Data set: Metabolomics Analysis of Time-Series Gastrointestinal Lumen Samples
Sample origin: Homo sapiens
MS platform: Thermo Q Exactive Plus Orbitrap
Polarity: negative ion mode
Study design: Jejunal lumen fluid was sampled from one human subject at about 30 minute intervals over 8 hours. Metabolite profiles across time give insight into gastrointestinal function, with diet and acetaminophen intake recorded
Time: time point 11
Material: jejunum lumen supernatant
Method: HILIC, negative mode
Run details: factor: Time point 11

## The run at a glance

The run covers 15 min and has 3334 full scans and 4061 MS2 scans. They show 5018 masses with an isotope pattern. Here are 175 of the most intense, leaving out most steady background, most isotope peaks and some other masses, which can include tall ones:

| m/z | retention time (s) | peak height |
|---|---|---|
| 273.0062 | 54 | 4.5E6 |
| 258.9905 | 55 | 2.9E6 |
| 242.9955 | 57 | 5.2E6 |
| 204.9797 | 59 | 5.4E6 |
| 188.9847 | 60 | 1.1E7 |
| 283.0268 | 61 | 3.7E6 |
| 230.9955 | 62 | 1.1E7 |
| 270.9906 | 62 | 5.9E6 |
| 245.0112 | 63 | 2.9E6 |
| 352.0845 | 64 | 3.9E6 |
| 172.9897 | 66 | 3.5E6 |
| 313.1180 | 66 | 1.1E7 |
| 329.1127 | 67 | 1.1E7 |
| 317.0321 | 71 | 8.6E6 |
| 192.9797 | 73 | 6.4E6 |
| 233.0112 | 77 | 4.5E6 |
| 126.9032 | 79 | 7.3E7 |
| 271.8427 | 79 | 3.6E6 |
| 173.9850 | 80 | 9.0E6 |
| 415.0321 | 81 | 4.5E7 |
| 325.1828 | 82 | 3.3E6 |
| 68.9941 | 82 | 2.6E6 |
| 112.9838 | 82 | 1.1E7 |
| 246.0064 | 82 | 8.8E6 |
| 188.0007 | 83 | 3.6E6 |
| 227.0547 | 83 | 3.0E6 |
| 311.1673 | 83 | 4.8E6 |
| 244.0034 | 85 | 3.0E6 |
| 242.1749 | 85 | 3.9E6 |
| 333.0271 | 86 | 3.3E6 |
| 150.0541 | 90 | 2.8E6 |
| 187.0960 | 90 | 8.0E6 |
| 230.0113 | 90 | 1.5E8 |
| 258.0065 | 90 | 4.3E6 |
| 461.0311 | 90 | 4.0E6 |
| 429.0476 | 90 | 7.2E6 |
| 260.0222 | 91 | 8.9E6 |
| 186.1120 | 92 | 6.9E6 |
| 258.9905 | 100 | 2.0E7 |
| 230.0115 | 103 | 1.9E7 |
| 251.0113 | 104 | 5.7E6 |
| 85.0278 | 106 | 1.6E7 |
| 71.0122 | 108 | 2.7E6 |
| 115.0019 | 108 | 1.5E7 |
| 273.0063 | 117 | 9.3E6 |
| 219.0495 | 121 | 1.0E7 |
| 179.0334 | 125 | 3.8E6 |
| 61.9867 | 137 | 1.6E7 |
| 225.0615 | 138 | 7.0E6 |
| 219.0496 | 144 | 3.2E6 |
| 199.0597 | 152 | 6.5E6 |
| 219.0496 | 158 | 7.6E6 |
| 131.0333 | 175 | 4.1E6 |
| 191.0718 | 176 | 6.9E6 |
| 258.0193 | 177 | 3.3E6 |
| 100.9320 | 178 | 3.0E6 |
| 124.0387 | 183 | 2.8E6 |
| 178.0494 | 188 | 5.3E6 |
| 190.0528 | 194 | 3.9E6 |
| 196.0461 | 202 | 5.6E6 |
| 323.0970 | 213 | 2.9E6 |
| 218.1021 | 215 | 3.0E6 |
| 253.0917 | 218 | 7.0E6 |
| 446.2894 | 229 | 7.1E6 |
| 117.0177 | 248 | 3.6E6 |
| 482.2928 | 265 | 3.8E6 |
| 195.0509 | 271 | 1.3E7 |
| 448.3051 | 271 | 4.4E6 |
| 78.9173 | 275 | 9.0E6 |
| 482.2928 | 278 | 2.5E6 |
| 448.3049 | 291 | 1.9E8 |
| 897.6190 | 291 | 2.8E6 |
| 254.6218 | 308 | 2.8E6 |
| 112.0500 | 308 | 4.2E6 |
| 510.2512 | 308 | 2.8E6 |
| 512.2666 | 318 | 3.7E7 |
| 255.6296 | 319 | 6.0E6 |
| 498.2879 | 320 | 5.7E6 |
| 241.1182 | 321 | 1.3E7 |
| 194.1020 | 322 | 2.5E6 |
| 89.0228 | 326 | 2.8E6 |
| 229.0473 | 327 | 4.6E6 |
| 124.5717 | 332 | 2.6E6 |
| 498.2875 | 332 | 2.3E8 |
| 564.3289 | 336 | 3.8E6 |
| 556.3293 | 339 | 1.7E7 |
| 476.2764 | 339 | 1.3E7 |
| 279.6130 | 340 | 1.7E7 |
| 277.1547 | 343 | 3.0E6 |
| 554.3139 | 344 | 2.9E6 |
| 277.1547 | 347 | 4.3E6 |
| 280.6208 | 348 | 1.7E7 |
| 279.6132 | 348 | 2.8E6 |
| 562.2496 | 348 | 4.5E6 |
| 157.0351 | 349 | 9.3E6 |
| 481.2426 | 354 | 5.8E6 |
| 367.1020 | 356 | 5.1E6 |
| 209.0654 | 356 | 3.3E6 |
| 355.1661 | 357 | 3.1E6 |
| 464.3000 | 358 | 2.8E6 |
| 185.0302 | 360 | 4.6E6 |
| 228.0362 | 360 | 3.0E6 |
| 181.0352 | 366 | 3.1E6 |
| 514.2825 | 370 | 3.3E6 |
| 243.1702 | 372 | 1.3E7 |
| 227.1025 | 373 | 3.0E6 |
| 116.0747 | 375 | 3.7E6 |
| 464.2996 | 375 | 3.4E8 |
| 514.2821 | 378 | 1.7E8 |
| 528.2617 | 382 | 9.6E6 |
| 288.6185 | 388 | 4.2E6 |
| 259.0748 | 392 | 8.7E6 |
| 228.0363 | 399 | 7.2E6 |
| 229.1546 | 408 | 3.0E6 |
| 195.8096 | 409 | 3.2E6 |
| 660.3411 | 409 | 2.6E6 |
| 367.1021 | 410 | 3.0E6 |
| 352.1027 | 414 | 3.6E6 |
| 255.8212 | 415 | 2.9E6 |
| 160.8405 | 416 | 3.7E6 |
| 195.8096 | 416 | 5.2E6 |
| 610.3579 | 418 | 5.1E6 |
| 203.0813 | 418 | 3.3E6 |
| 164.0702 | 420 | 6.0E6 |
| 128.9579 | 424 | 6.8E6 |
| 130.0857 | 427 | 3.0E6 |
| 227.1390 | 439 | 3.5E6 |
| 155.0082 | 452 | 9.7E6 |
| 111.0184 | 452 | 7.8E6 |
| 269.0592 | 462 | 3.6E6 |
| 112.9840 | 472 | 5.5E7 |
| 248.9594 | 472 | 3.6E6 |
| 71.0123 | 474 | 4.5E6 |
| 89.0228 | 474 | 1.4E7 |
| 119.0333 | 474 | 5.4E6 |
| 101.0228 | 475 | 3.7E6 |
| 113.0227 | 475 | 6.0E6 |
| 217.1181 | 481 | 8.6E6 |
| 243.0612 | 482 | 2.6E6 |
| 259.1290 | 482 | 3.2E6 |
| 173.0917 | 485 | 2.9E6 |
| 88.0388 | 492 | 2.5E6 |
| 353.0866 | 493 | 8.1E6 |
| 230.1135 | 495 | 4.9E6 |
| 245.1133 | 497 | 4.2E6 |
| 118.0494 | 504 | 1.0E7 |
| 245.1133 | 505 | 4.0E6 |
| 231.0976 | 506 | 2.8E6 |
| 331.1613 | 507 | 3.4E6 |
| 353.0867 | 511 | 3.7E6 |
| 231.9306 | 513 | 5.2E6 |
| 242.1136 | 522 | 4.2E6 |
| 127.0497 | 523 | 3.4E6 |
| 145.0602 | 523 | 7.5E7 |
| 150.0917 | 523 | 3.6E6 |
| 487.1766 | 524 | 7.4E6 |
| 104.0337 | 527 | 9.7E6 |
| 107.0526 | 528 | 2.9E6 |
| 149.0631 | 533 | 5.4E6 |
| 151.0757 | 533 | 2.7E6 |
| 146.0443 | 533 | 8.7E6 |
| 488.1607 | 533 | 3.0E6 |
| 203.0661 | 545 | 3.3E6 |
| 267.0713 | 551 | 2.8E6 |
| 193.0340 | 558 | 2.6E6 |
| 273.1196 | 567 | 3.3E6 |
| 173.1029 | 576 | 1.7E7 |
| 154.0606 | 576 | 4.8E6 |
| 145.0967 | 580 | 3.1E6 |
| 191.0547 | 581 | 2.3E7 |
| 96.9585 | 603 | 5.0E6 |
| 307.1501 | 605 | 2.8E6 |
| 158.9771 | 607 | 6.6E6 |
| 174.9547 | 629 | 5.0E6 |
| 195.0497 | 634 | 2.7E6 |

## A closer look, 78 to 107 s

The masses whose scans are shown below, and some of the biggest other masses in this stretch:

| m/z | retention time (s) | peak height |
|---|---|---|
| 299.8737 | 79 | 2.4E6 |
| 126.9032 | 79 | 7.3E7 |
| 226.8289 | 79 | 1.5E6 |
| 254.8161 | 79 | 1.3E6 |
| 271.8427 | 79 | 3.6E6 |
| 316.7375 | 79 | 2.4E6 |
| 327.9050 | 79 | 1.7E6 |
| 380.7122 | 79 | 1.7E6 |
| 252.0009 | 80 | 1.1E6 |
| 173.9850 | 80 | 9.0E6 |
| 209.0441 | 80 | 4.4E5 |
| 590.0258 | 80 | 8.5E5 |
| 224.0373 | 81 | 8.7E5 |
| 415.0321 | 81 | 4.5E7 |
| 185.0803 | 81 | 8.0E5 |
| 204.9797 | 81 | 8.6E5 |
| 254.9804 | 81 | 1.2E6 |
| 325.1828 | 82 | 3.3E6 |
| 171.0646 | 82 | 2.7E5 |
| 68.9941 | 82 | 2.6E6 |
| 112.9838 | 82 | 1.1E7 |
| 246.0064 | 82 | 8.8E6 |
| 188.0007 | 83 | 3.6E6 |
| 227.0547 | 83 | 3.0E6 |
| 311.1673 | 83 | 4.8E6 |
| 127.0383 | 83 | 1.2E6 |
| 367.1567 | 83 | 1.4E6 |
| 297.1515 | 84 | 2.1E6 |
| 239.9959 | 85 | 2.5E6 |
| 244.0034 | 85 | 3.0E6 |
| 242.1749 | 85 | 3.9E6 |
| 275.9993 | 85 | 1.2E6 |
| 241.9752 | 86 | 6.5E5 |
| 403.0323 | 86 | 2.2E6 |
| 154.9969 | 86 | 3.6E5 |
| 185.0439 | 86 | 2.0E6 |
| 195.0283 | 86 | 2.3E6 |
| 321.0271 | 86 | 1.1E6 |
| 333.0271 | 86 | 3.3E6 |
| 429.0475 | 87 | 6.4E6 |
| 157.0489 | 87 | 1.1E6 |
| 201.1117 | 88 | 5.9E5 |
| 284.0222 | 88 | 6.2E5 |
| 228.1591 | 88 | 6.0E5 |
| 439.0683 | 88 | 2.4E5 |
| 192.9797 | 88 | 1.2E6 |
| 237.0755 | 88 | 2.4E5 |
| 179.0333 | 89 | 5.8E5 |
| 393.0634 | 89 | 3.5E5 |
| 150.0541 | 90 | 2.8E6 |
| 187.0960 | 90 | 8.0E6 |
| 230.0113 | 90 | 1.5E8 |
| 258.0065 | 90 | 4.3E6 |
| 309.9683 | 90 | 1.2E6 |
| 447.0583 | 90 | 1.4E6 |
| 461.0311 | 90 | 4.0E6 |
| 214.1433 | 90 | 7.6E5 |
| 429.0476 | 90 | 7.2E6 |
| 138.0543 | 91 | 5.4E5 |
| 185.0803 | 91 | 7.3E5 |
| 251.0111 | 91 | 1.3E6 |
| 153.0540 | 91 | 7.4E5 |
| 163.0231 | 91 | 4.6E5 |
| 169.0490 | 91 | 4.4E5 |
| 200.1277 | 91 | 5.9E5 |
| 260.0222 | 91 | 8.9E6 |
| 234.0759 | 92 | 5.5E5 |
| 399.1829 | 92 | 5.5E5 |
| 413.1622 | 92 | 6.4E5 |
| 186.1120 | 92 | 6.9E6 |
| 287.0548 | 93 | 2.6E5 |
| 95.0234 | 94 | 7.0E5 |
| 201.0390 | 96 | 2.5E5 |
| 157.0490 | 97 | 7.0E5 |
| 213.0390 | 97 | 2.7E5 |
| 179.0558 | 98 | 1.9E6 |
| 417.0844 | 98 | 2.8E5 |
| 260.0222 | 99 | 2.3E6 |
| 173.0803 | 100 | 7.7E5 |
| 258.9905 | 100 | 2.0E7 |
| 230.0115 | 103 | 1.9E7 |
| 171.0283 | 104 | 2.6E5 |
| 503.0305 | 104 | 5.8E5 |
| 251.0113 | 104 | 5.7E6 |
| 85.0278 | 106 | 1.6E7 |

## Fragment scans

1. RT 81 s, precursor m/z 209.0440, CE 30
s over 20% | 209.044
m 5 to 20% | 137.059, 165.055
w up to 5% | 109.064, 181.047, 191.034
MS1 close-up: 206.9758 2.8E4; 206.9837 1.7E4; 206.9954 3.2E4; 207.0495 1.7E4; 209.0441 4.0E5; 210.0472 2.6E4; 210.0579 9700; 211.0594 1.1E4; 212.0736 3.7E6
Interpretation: Likely formula C10H10O5 ([M-H]-, ion C10H9O5-).
Peak assignments:
109.064: C7H9O- loss of C3O4
137.059: C8H9O2- loss of C2O3
165.055: C9H9O3- loss of CO2
181.047: C9H9O4- loss of CO
191.034: C10H7O4- loss of H2O
209.044: C10H9O5- precursor

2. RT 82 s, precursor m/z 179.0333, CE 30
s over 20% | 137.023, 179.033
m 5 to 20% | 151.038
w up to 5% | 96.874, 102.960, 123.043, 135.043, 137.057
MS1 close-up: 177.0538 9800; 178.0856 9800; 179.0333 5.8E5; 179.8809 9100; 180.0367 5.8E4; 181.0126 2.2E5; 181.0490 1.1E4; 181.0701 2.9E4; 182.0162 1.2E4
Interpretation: Composition C9H7O4-; not identified further.
Peak assignments:
135.043: C8H7O2- loss of CO2
137.023: C7H5O3- loss of C2H2O
151.038: C8H7O3- loss of CO
179.033: C9H7O4- precursor

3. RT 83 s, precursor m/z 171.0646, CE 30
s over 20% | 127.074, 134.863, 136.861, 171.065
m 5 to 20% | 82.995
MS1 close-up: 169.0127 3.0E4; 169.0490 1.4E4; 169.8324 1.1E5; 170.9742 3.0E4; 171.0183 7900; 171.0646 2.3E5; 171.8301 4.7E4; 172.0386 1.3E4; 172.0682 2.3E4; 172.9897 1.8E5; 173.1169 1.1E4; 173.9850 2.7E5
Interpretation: Likely formula C8H12O4 ([M-H]-, ion C8H11O4-).

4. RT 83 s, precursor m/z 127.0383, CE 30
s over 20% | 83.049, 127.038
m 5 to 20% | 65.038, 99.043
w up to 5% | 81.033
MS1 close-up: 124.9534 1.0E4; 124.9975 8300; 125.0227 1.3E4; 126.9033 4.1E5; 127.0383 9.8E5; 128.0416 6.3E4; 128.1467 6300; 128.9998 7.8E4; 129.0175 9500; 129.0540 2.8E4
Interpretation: Composition C6H7O3-; not identified further.
Peak assignments:
65.038: C5H5- loss of CH2O3
81.033: C5H5O- loss of CH2O2
83.049: C5H7O- loss of CO2
99.043: C5H7O2- loss of CO
127.038: C6H7O3- precursor

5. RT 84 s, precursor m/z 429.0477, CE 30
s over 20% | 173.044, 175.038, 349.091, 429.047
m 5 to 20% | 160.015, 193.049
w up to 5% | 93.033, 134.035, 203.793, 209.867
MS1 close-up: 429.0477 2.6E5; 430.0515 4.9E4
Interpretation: Likely formula C17H18O11S ([M-H]-, ion C17H17O11S-). Class: Cinnamic acids and derivatives.
Peak assignments:
173.044: C7H9O5-
175.038: C10H7O3-
193.049: C10H9O4-
349.091: C17H17O8- loss of SO3
429.047: C17H17O11S- precursor
Candidates for C17H18O11S [M-H]-, with the chance of each:
13% COc1cc(C=CC(=O)OC2CC3(O)CC(OC3=O)C2O)ccc1OS(=O)(=O)O (in silico)
4% COc1cc(C=CC(=O)OC2C(O)CC3(O)CC2OC3=O)ccc1OS(=O)(=O)O (in silico)
3% COc1cc(C=CC(=O)OC2CC(C(=O)O)=CC(O)C2OS(=O)(=O)O)ccc1O (in silico)
80% not listed

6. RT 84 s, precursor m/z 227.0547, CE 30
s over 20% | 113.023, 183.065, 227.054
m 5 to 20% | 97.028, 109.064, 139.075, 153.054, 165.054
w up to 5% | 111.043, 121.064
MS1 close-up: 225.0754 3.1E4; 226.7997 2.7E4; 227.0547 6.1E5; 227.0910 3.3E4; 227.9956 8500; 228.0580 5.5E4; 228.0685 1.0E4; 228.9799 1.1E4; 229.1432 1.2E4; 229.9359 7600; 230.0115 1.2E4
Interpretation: Composition C10H11O6-; not identified further.
Peak assignments:
97.028: C5H5O2-
109.064: C7H9O-
111.043: C6H7O2-
113.023: C5H5O3-
139.075: C8H11O2- loss of C2O4
153.054: C8H9O3- loss of C2H2O3
165.054: C9H9O3- loss of CH2O3
183.065: C9H11O4- loss of CO2
227.054: C10H11O6- precursor

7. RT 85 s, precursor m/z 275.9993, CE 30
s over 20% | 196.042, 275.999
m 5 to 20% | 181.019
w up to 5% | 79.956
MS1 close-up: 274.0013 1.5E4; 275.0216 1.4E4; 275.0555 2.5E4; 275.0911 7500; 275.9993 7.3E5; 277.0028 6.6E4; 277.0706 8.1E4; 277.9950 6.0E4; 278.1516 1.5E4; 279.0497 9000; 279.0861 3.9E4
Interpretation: Likely formula C9H11NO5S2 ([M-H]-, ion C9H10NO5S2-).
Peak assignments:
181.019: C8H7NO2S-•
196.042: C9H10NO2S- loss of SO3
275.999: C9H10NO5S2- precursor
Candidates for C9H11NO5S2 [M-H]-, with the chance of each:
18% 3-(methylthio)acetaminophen sulfate, CSc1cc(NC(C)=O)ccc1OS(=O)(=O)O
82% not listed

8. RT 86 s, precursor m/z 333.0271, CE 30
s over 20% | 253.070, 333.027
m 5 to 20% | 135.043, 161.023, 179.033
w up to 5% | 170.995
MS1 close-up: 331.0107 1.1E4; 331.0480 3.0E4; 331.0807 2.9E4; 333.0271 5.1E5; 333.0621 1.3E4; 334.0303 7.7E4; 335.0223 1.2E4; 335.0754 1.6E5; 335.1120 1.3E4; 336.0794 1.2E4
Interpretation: Likely formula C12H14O9S ([M-H]-, ion C12H13O9S-).
Peak assignments:
135.043: C8H7O2-
161.023: C9H5O3-
179.033: C9H7O4-
253.070: C12H13O6- loss of SO3
333.027: C12H13O9S- precursor
Candidates for C12H14O9S [M-H]-, with the chance of each:
7% O=C(C=Cc1ccc(O)c(O)c1)OCC(CO)OS(=O)(=O)O (in silico)
5% O=C(C=Cc1ccc(O)c(O)c1)OCC(O)COS(=O)(=O)O (in silico)
88% not listed

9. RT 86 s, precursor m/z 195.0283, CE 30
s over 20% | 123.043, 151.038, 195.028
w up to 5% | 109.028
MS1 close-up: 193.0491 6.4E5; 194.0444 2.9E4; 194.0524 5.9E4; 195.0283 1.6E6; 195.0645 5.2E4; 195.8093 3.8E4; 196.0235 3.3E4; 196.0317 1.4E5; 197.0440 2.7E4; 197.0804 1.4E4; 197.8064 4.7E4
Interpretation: Likely formula C9H8O5 ([M-H]-, ion C9H7O5-).
Peak assignments:
123.043: C7H7O2- loss of C2O3
151.038: C8H7O3- loss of CO2
195.028: C9H7O5- precursor
Candidates for C9H8O5 [M-H]-, with the chance of each:
12% 3-(3,4,5-trihydroxyphenyl)prop-2-enoic acid, O=C(O)C=Cc1cc(O)c(O)c(O)c1
10% (4-methyl-1,3-benzodioxol-2-yl) hydrogen carbonate, Cc1cccc2c1OC(OC(=O)O)O2
6% 1,3-dioxo-4,5,6,7-tetrahydro-2-benzofuran-4-carboxylic acid, O=C1OC(=O)C2=C1CCCC2C(=O)O
6% 4,5,6-trihydroxy-7-methylphthalide, Cc1c(O)c(O)c(O)c2c1C(=O)OC2
5% 4,5,7-Trihydroxy-6-methylphthalide, Cc1c(O)c(O)c2c(c1O)C(=O)OC2
61% not listed

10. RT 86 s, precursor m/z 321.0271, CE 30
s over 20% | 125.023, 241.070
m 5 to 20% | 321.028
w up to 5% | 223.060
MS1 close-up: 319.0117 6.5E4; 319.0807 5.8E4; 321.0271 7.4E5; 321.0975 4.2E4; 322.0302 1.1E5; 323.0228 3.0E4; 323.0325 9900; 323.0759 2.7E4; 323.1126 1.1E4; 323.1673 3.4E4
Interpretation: Ion formula probably C11H13O9S-.
Peak assignments:
125.023: C6H5O3-
241.070: C11H13O6- loss of SO3
321.028: C11H13O9S- precursor

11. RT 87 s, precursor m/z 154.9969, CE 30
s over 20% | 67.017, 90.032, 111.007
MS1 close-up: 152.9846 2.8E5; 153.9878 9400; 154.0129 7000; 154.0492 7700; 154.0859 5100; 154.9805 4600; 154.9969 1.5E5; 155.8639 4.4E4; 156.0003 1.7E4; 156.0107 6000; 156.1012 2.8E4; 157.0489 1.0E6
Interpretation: Ion formula probably C6H3O5-.
Peak assignments:
67.017: C4H3O- loss of C2O4
111.007: C5H3O3- loss of CO2
Candidates for C6H4O5 [M-H]-, with the chance of each:
34% 2,5-Furandicarboxylic acid, O=C(O)c1ccc(C(=O)O)o1
5% 2-(2,5-dioxofuran-3-yl)acetic acid, O=C(O)CC1=CC(=O)OC1=O
61% not listed

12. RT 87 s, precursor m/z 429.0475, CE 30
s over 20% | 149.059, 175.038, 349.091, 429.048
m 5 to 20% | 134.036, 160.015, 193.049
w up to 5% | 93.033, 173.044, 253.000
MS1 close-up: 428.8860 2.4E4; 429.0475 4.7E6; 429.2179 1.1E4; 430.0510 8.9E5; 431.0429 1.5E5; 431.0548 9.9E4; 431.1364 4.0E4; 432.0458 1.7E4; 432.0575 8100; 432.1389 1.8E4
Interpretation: Likely formula C17H18O11S ([M-H]-, ion C17H17O11S-).
Peak assignments:
149.059: C9H9O2-
175.038: C10H7O3-
193.049: C10H9O4-
349.091: C17H17O8- loss of SO3
429.048: C17H17O11S- precursor
Candidates for C17H18O11S [M-H]-, with the chance of each:
13% COc1cc(C=CC(=O)OC2CC3(O)CC(OC3=O)C2O)ccc1OS(=O)(=O)O (in silico)
4% COc1cc(C=CC(=O)OC2C(O)CC3(O)CC2OC3=O)ccc1OS(=O)(=O)O (in silico)
3% COc1cc(C=CC(=O)OC2CC(C(=O)O)=CC(O)C2OS(=O)(=O)O)ccc1O (in silico)
80% not listed

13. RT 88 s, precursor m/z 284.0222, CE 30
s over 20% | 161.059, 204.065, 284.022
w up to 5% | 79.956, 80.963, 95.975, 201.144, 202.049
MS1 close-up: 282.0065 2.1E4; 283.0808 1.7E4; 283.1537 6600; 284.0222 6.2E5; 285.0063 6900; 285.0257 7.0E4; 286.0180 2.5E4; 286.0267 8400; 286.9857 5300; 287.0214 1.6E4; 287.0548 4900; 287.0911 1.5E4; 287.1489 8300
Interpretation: Likely formula C11H11NO6S ([M-H]-, ion C11H10NO6S-).
Peak assignments:
161.059: C10H9O2-
204.065: C11H10NO3- loss of SO3
284.022: C11H10NO6S- precursor

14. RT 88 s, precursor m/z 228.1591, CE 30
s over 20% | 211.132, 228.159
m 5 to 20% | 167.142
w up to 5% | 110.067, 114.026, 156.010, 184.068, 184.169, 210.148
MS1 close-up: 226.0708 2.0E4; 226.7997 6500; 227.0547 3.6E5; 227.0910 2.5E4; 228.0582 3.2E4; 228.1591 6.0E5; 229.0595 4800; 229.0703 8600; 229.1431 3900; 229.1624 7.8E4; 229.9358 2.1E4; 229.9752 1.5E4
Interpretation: Likely formula C12H23NO3 ([M-H]-, ion C12H22NO3-). Class: Fatty Acyls.
Peak assignments:
167.142: C11H19O- loss of CH3NO2
184.169: C11H22NO- loss of CO2
210.148: C12H20NO2- loss of H2O
211.132: C12H19O3- loss of NH3
228.159: C12H22NO3- precursor
Candidates for C12H23NO3 [M-H]-, with the chance of each:
12% 12-amino-12-oxododecanoic acid, NC(=O)CCCCCCCCCCC(=O)O (in silico)
88% not listed

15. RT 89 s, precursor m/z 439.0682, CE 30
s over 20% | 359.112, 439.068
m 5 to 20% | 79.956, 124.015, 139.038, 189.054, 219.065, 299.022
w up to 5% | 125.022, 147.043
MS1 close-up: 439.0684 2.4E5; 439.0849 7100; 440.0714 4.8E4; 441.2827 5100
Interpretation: Composition C19H19O10S-; not identified further. This ion alone may not settle the call.
Peak assignments:
124.015: C6H4O3-•
139.038: C7H7O3-
147.043: C9H7O2-
189.054: C11H9O3-
219.065: C12H11O4-
299.022: C12H11O7S-
359.112: C19H19O7- loss of SO3
439.068: C19H19O10S- precursor

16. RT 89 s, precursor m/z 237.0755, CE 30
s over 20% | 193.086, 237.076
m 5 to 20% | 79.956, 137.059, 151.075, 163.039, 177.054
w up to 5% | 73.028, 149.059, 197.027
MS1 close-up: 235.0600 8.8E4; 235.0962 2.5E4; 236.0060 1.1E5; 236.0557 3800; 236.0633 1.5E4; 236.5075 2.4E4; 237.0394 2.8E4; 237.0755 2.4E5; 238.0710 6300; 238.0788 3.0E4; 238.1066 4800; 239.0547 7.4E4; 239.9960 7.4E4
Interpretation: Composition C12H13O5-; not identified further.
Peak assignments:
73.028: C3H5O2-
137.059: C8H9O2-
149.059: C9H9O2- loss of C3H4O3
151.075: C9H11O2- loss of C3H2O3
163.039: C9H7O3- loss of C3H6O2
177.054: C10H9O3- loss of C2H4O2
193.086: C11H13O3- loss of CO2
237.076: C12H13O5- precursor

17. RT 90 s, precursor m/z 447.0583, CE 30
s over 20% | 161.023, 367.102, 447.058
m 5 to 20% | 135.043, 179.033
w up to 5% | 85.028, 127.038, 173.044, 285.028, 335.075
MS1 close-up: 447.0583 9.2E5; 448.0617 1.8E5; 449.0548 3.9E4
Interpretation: Likely formula C17H20O12S ([M-H]-, ion C17H19O12S-).
Peak assignments:
135.043: C8H7O2-
161.023: C9H5O3-
179.033: C9H7O4-
367.102: C17H19O9- loss of SO3
447.058: C17H19O12S- precursor

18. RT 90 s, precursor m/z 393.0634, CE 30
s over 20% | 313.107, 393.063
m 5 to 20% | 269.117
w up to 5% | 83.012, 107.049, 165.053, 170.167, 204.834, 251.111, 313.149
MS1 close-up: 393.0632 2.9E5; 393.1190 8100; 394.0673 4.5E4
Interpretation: Likely formula C18H18O8S ([M-H]-, ion C18H17O8S-).
Peak assignments:
269.117: C17H17O3-
313.107: C18H17O5- loss of SO3
393.063: C18H17O8S- precursor

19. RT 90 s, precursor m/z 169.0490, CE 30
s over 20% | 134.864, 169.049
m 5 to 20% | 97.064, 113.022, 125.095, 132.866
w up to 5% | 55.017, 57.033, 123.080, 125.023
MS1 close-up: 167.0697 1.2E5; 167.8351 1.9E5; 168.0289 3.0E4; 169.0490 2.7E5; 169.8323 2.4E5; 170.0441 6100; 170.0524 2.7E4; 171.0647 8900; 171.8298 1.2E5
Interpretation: Likely formula C8H10O4 ([M-H]-, ion C8H9O4-).

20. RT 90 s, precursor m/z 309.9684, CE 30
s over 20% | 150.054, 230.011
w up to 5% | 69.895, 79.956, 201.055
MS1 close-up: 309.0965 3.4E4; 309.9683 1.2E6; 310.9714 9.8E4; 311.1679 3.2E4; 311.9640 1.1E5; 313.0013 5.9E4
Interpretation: Likely formula C8H9NO8S2 ([M-H]-, ion C8H8NO8S2-).
Peak assignments:
150.054: C8H8NO2-
230.011: C8H8NO5S- loss of SO3

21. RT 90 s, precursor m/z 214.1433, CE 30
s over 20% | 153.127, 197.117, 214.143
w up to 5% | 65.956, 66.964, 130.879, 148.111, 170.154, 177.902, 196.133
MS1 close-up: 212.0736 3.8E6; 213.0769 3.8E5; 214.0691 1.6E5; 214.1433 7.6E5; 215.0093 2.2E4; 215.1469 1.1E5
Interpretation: Likely formula C11H21NO3 ([M-H]-, ion C11H20NO3-). Class: Fatty Acyls.
Peak assignments:
148.111: C10H14N-
153.127: C10H17O- loss of CH3NO2
170.154: C10H20NO- loss of CO2
196.133: C11H18NO2- loss of H2O
197.117: C11H17O3- loss of NH3
214.143: C11H20NO3- precursor
Candidates for C11H21NO3 [M-H]-, with the chance of each:
15% 11-amino-11-oxoundecanoic acid, NC(=O)CCCCCCCCCC(=O)O (in silico)
85% not listed

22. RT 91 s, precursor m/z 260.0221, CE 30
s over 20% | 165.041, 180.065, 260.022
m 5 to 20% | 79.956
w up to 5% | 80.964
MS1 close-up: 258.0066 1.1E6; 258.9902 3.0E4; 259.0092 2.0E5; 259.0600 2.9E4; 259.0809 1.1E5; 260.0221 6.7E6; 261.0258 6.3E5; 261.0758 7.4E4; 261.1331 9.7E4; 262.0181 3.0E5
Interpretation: Likely formula C9H11NO6S ([M-H]-, ion C9H10NO6S-).
Peak assignments:
165.041: C8H7NO3-•
180.065: C9H10NO3- loss of SO3
260.022: C9H10NO6S- precursor
Candidates for C9H11NO6S [M-H]-, with the chance of each:
33% (4-acetamido-2-methoxyphenyl) hydrogen sulfate, COc1cc(NC(C)=O)ccc1OS(=O)(=O)O
67% not listed

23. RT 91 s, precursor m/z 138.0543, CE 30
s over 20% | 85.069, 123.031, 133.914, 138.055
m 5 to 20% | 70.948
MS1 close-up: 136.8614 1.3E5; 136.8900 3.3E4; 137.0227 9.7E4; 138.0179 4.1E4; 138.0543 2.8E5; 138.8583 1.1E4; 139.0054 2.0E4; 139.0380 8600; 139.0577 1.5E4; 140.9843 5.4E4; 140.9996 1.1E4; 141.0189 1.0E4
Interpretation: Likely formula C7H9NO2 ([M-H]-, ion C7H8NO2-). A better scan would help confirm this.
Peak assignments:
123.031: C6H5NO2-•
138.055: C7H8NO2- precursor
Candidates for C7H9NO2 [M-H]-, with the chance of each:
11% CCC1=C(C)C(=O)NC1=O
4% 3,5-dimethyl-3H-pyridine-2,6-dione, CC1=CC(C)C(=O)NC1=O
3% 3,3-dimethylpyridine-2,6-dione, CC1(C)C=CC(=O)NC1=O
3% 3,3-dimethyl-4-methylidenepyrrolidine-2,5-dione, C=C1C(=O)NC(=O)C1(C)C
79% not listed

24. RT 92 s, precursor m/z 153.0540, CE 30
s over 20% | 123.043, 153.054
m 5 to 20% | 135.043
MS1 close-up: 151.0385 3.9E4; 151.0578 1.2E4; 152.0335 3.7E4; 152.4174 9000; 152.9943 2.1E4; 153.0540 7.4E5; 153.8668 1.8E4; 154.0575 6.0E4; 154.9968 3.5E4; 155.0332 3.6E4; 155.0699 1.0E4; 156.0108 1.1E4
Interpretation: Likely formula C8H10O3 ([M-H]-, ion C8H9O3-). A better scan would help confirm this.
Peak assignments:
123.043: C7H7O2- loss of CH2O
135.043: C8H7O2- loss of H2O
153.054: C8H9O3- precursor

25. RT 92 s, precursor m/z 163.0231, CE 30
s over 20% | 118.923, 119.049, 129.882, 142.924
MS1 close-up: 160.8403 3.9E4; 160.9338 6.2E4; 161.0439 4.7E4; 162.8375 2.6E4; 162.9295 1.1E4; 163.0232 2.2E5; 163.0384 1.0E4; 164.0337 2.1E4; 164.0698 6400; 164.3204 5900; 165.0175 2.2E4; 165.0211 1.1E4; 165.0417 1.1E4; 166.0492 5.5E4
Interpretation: Likely inorganic or metal-containing ion.

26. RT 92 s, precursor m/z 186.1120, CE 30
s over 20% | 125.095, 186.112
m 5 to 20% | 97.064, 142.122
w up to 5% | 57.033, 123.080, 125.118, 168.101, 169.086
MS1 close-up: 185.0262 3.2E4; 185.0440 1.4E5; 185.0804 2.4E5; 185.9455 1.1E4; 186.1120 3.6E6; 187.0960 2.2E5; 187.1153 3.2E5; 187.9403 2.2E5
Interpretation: Composition C9H16NO3-; not identified further. Class: Fatty Acyls.
Peak assignments:
97.064: C6H9O- loss of C3H7NO2
125.095: C8H13O- loss of CH3NO2
142.122: C8H16NO- loss of CO2
186.112: C9H16NO3- precursor

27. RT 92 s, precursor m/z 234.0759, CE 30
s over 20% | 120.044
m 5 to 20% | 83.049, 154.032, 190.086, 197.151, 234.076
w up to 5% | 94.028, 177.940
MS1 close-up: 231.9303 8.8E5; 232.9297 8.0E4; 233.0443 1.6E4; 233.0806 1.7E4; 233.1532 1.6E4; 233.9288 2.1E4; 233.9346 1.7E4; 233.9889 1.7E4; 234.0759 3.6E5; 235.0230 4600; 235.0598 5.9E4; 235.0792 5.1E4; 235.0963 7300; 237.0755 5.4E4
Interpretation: Formula only (level 4): C12H13NO4, [M-H]-.
Peak assignments:
83.049: C5H7O-
120.044: C7H6NO-
190.086: C11H12NO2- loss of CO2
234.076: C12H12NO4- precursor

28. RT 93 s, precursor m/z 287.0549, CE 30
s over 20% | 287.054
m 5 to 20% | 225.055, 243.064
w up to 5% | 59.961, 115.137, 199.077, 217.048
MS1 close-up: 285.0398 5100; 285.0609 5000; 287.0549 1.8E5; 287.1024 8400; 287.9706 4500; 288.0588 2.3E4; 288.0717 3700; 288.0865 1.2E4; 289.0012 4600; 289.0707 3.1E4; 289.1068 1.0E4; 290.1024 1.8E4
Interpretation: Likely formula C15H12O6 ([M-H]-, ion C15H11O6-).
Peak assignments:
217.048: C12H9O4- loss of C3H2O2
225.055: C14H9O3- loss of CH2O3
243.064: C14H11O4- loss of CO2
287.054: C15H11O6- precursor
Candidates for C15H12O6 [M-H]-, with the chance of each:
11% 5,5'-Methylenedisalicylic acid, O=C(O)c1cc(Cc2ccc(O)c(C(=O)O)c2)ccc1O
89% not listed

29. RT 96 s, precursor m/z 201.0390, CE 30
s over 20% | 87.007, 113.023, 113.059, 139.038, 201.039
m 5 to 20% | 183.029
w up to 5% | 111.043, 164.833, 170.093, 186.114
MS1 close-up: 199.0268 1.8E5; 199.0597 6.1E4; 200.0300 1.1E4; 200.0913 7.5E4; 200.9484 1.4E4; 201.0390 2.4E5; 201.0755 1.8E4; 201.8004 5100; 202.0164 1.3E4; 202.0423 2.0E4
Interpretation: Composition C8H9O6-; not identified further.
Peak assignments:
87.007: C3H3O3-
113.023: C5H5O3- loss of C3H4O3
113.059: C6H9O2- loss of C2O4
139.038: C7H7O3- loss of CH2O3
183.029: C8H7O5- loss of H2O
201.039: C8H9O6- precursor

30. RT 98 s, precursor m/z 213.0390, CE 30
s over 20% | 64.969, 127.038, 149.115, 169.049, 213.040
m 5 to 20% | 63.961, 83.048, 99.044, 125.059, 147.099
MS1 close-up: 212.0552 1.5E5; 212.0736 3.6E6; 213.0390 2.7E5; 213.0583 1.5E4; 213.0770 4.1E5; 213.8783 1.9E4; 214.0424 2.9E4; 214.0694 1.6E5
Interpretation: Ion formula probably C9H9O6-. The spectrum may be mixed.
Peak assignments:
83.048: C5H7O-
99.044: C5H7O2-
125.059: C7H9O2- loss of C2O4
127.038: C6H7O3- loss of C3H2O3
169.049: C8H9O4- loss of CO2
213.040: C9H9O6- precursor

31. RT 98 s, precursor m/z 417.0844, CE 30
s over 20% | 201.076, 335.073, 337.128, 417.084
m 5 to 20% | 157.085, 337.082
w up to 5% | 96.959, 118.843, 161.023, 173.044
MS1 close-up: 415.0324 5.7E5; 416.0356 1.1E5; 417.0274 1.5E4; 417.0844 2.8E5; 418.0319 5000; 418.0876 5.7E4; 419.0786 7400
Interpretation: Losses from the precursor: SO3 to 337.128. Candidate ion formulas, none certain: C18H17N4O6S- 0.15.

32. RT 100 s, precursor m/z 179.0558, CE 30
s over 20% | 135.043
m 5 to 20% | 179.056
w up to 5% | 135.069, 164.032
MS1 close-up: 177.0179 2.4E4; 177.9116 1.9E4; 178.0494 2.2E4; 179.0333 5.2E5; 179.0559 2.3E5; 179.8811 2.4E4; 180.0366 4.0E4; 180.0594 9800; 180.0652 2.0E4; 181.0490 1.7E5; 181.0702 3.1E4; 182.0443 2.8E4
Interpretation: Likely formula C7H8N4O2 ([M-H]-, ion C7H7N4O2-). A better scan would help confirm this. The spectrum may be mixed.
Peak assignments:
135.043: C6H5N3O-•
179.056: C7H7N4O2- precursor
Candidates for C7H8N4O2 [M-H]-, with the chance of each:
19% Theophylline, Cn1c(=O)c2[nH]cnc2n(C)c1=O
7% 1,9-dimethyl-7H-purine-6,8-dione, Cn1cnc2c([nH]c(=O)n2C)c1=O
5% Paraxanthine, Cn1c(O)nc2ncn(C)c2c1=O
3% 1,7-dimethyl-9H-purine-6,8-dione, Cn1cnc2[nH]c(=O)n(C)c2c1=O
66% not listed

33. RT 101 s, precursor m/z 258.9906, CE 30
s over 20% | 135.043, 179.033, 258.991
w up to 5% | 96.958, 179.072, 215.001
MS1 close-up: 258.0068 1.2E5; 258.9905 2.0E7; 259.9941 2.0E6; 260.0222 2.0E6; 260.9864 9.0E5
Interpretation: Likely formula C9H8O7S ([M-H]-, ion C9H7O7S-).
Peak assignments:
96.958: HO4S-
135.043: C8H7O2-
179.033: C9H7O4- loss of SO3
258.991: C9H7O7S- precursor

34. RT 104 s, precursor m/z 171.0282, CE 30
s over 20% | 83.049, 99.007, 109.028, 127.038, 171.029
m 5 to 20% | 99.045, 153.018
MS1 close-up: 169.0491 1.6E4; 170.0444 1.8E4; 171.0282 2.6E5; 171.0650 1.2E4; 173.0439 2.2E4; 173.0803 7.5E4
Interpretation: C7H7O5- fits the precursor's mass; [M-H]- of C7H8O5. Structure not assigned.
Peak assignments:
83.049: C5H7O- loss of C2O4
99.007: C4H3O3- loss of C3H4O2
99.045: C5H7O2- loss of C2O3
109.028: C6H5O2- loss of CH2O3
127.038: C6H7O3- loss of CO2
153.018: C7H5O4- loss of H2O
171.029: C7H7O5- precursor

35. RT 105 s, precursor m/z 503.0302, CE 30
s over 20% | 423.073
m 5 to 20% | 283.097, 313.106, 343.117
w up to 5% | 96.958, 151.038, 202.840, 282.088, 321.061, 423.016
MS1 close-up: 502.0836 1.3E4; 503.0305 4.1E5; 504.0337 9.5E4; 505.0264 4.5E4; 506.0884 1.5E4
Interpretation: Likely formula C19H20O12S2 ([M-H]-, ion C19H19O12S2-).
Peak assignments:
313.106: C18H17O5-
423.073: C19H19O9S- loss of SO3
Candidates for C19H20O12S2 [M-H]-, with the chance of each:
7% COc1cc(C2OCC3C(c4ccc(OS(=O)(=O)O)c(O)c4)OCC23)ccc1OS(=O)(=O)O (in silico)
6% COc1cc(C2OCC3C(c4ccc(O)c(OS(=O)(=O)O)c4)OCC23)ccc1OS(=O)(=O)O (in silico)
3% COc1cc(C2OCC3C(c4ccc(OS(=O)(=O)O)c(OS(=O)(=O)O)c4)OCC23)ccc1O (in silico)
84% not listed

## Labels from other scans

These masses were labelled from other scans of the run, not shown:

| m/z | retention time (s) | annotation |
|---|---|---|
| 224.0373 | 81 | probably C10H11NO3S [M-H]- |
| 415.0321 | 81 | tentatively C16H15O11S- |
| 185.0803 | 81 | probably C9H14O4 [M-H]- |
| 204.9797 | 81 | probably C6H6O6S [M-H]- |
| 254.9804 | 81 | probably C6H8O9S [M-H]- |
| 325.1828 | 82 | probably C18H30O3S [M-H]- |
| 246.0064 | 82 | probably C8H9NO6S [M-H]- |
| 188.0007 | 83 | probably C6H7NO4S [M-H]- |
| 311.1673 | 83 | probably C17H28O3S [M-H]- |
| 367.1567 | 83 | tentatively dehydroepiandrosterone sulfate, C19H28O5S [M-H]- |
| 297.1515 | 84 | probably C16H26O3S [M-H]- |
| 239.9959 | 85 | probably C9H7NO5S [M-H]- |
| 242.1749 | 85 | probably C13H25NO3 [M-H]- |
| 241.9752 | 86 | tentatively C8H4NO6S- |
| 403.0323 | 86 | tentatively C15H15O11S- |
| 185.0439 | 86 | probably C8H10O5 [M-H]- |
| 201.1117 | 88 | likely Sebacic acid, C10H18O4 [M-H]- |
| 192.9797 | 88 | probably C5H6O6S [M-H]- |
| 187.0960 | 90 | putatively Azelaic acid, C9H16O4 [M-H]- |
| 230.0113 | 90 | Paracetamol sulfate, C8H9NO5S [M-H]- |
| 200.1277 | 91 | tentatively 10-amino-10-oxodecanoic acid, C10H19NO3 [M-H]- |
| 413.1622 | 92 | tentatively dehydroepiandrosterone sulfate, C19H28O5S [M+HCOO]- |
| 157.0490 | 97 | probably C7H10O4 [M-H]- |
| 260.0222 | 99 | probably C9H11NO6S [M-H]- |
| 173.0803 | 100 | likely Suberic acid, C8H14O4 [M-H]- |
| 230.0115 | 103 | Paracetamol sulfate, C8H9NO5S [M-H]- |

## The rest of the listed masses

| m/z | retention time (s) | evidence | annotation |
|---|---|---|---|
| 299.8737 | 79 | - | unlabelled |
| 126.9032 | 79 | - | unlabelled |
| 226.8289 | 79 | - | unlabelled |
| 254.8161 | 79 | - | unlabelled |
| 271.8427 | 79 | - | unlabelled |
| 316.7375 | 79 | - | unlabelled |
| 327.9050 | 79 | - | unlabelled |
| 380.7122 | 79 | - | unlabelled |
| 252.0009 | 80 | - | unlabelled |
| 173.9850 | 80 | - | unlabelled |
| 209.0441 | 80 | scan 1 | probably C10H10O5 [M-H]- |
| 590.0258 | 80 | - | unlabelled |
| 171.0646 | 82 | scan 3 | probably C8H12O4 [M-H]- |
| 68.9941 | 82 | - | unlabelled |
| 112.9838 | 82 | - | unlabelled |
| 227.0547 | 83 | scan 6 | C10H11O6- |
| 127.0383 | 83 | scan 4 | C6H7O3- |
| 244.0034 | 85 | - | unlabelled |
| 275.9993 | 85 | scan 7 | probably C9H11NO5S2 [M-H]- |
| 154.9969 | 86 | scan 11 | tentatively C6H3O5- |
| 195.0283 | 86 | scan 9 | probably C9H8O5 [M-H]- |
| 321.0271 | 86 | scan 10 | tentatively C11H13O9S- |
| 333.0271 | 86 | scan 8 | probably C12H14O9S [M-H]- |
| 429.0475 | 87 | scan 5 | probably C17H18O11S [M-H]- |
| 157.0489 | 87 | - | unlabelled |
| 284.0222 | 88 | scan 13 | probably C11H11NO6S [M-H]- |
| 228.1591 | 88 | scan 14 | probably C12H23NO3 [M-H]- |
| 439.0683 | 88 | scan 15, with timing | probably [M+HCOO]- of the molecule that gives 393.0634 (C18H18O8S) |
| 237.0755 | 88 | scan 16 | C12H13O5- |
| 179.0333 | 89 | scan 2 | C9H7O4- |
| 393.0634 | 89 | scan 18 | probably C18H18O8S [M-H]- |
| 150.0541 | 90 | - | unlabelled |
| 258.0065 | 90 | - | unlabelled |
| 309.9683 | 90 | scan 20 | probably C8H9NO8S2 [M-H]- |
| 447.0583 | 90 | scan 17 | probably C17H20O12S [M-H]- |
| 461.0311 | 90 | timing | probably [2M-H]- of the molecule that gives 230.0113 (Paracetamol sulfate) |
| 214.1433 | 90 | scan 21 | probably C11H21NO3 [M-H]- |
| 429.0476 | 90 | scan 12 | probably C17H18O11S [M-H]- |
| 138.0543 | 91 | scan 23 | probably C7H9NO2 [M-H]- |
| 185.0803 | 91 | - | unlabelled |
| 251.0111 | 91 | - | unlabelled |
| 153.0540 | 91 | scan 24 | probably C8H10O3 [M-H]- |
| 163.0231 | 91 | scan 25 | probably an inorganic or metal-containing ion |
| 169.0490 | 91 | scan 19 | probably C8H10O4 [M-H]- |
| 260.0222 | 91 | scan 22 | probably C9H11NO6S [M-H]- |
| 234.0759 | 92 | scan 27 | probably C12H13NO4 [M-H]- |
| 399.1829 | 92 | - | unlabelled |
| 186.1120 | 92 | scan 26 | C9H16NO3- |
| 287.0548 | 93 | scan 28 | probably C15H12O6 [M-H]- |
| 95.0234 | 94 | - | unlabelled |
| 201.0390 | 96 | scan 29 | C8H9O6- |
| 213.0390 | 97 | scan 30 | tentatively C9H9O6- (the spectrum may be mixed) |
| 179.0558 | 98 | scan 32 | probably C7H8N4O2 [M-H]- (the spectrum may be mixed) |
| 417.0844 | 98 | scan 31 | unlabelled |
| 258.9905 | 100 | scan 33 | probably C9H8O7S [M-H]- |
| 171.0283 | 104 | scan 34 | probably C7H8O5 [M-H]- |
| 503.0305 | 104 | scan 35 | probably C19H20O12S2 [M-H]- |
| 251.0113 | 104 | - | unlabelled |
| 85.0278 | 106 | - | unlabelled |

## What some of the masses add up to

- At 89 s, 2 masses probably come from one molecule, C18H18O8S: 393.0634 [M-H]- and 439.0683 [M+HCOO]-.
- At 90 s, 2 masses probably come from one molecule, Paracetamol sulfate (C8H9NO5S): 230.0113 [M-H]- and 461.0311 [2M-H]-.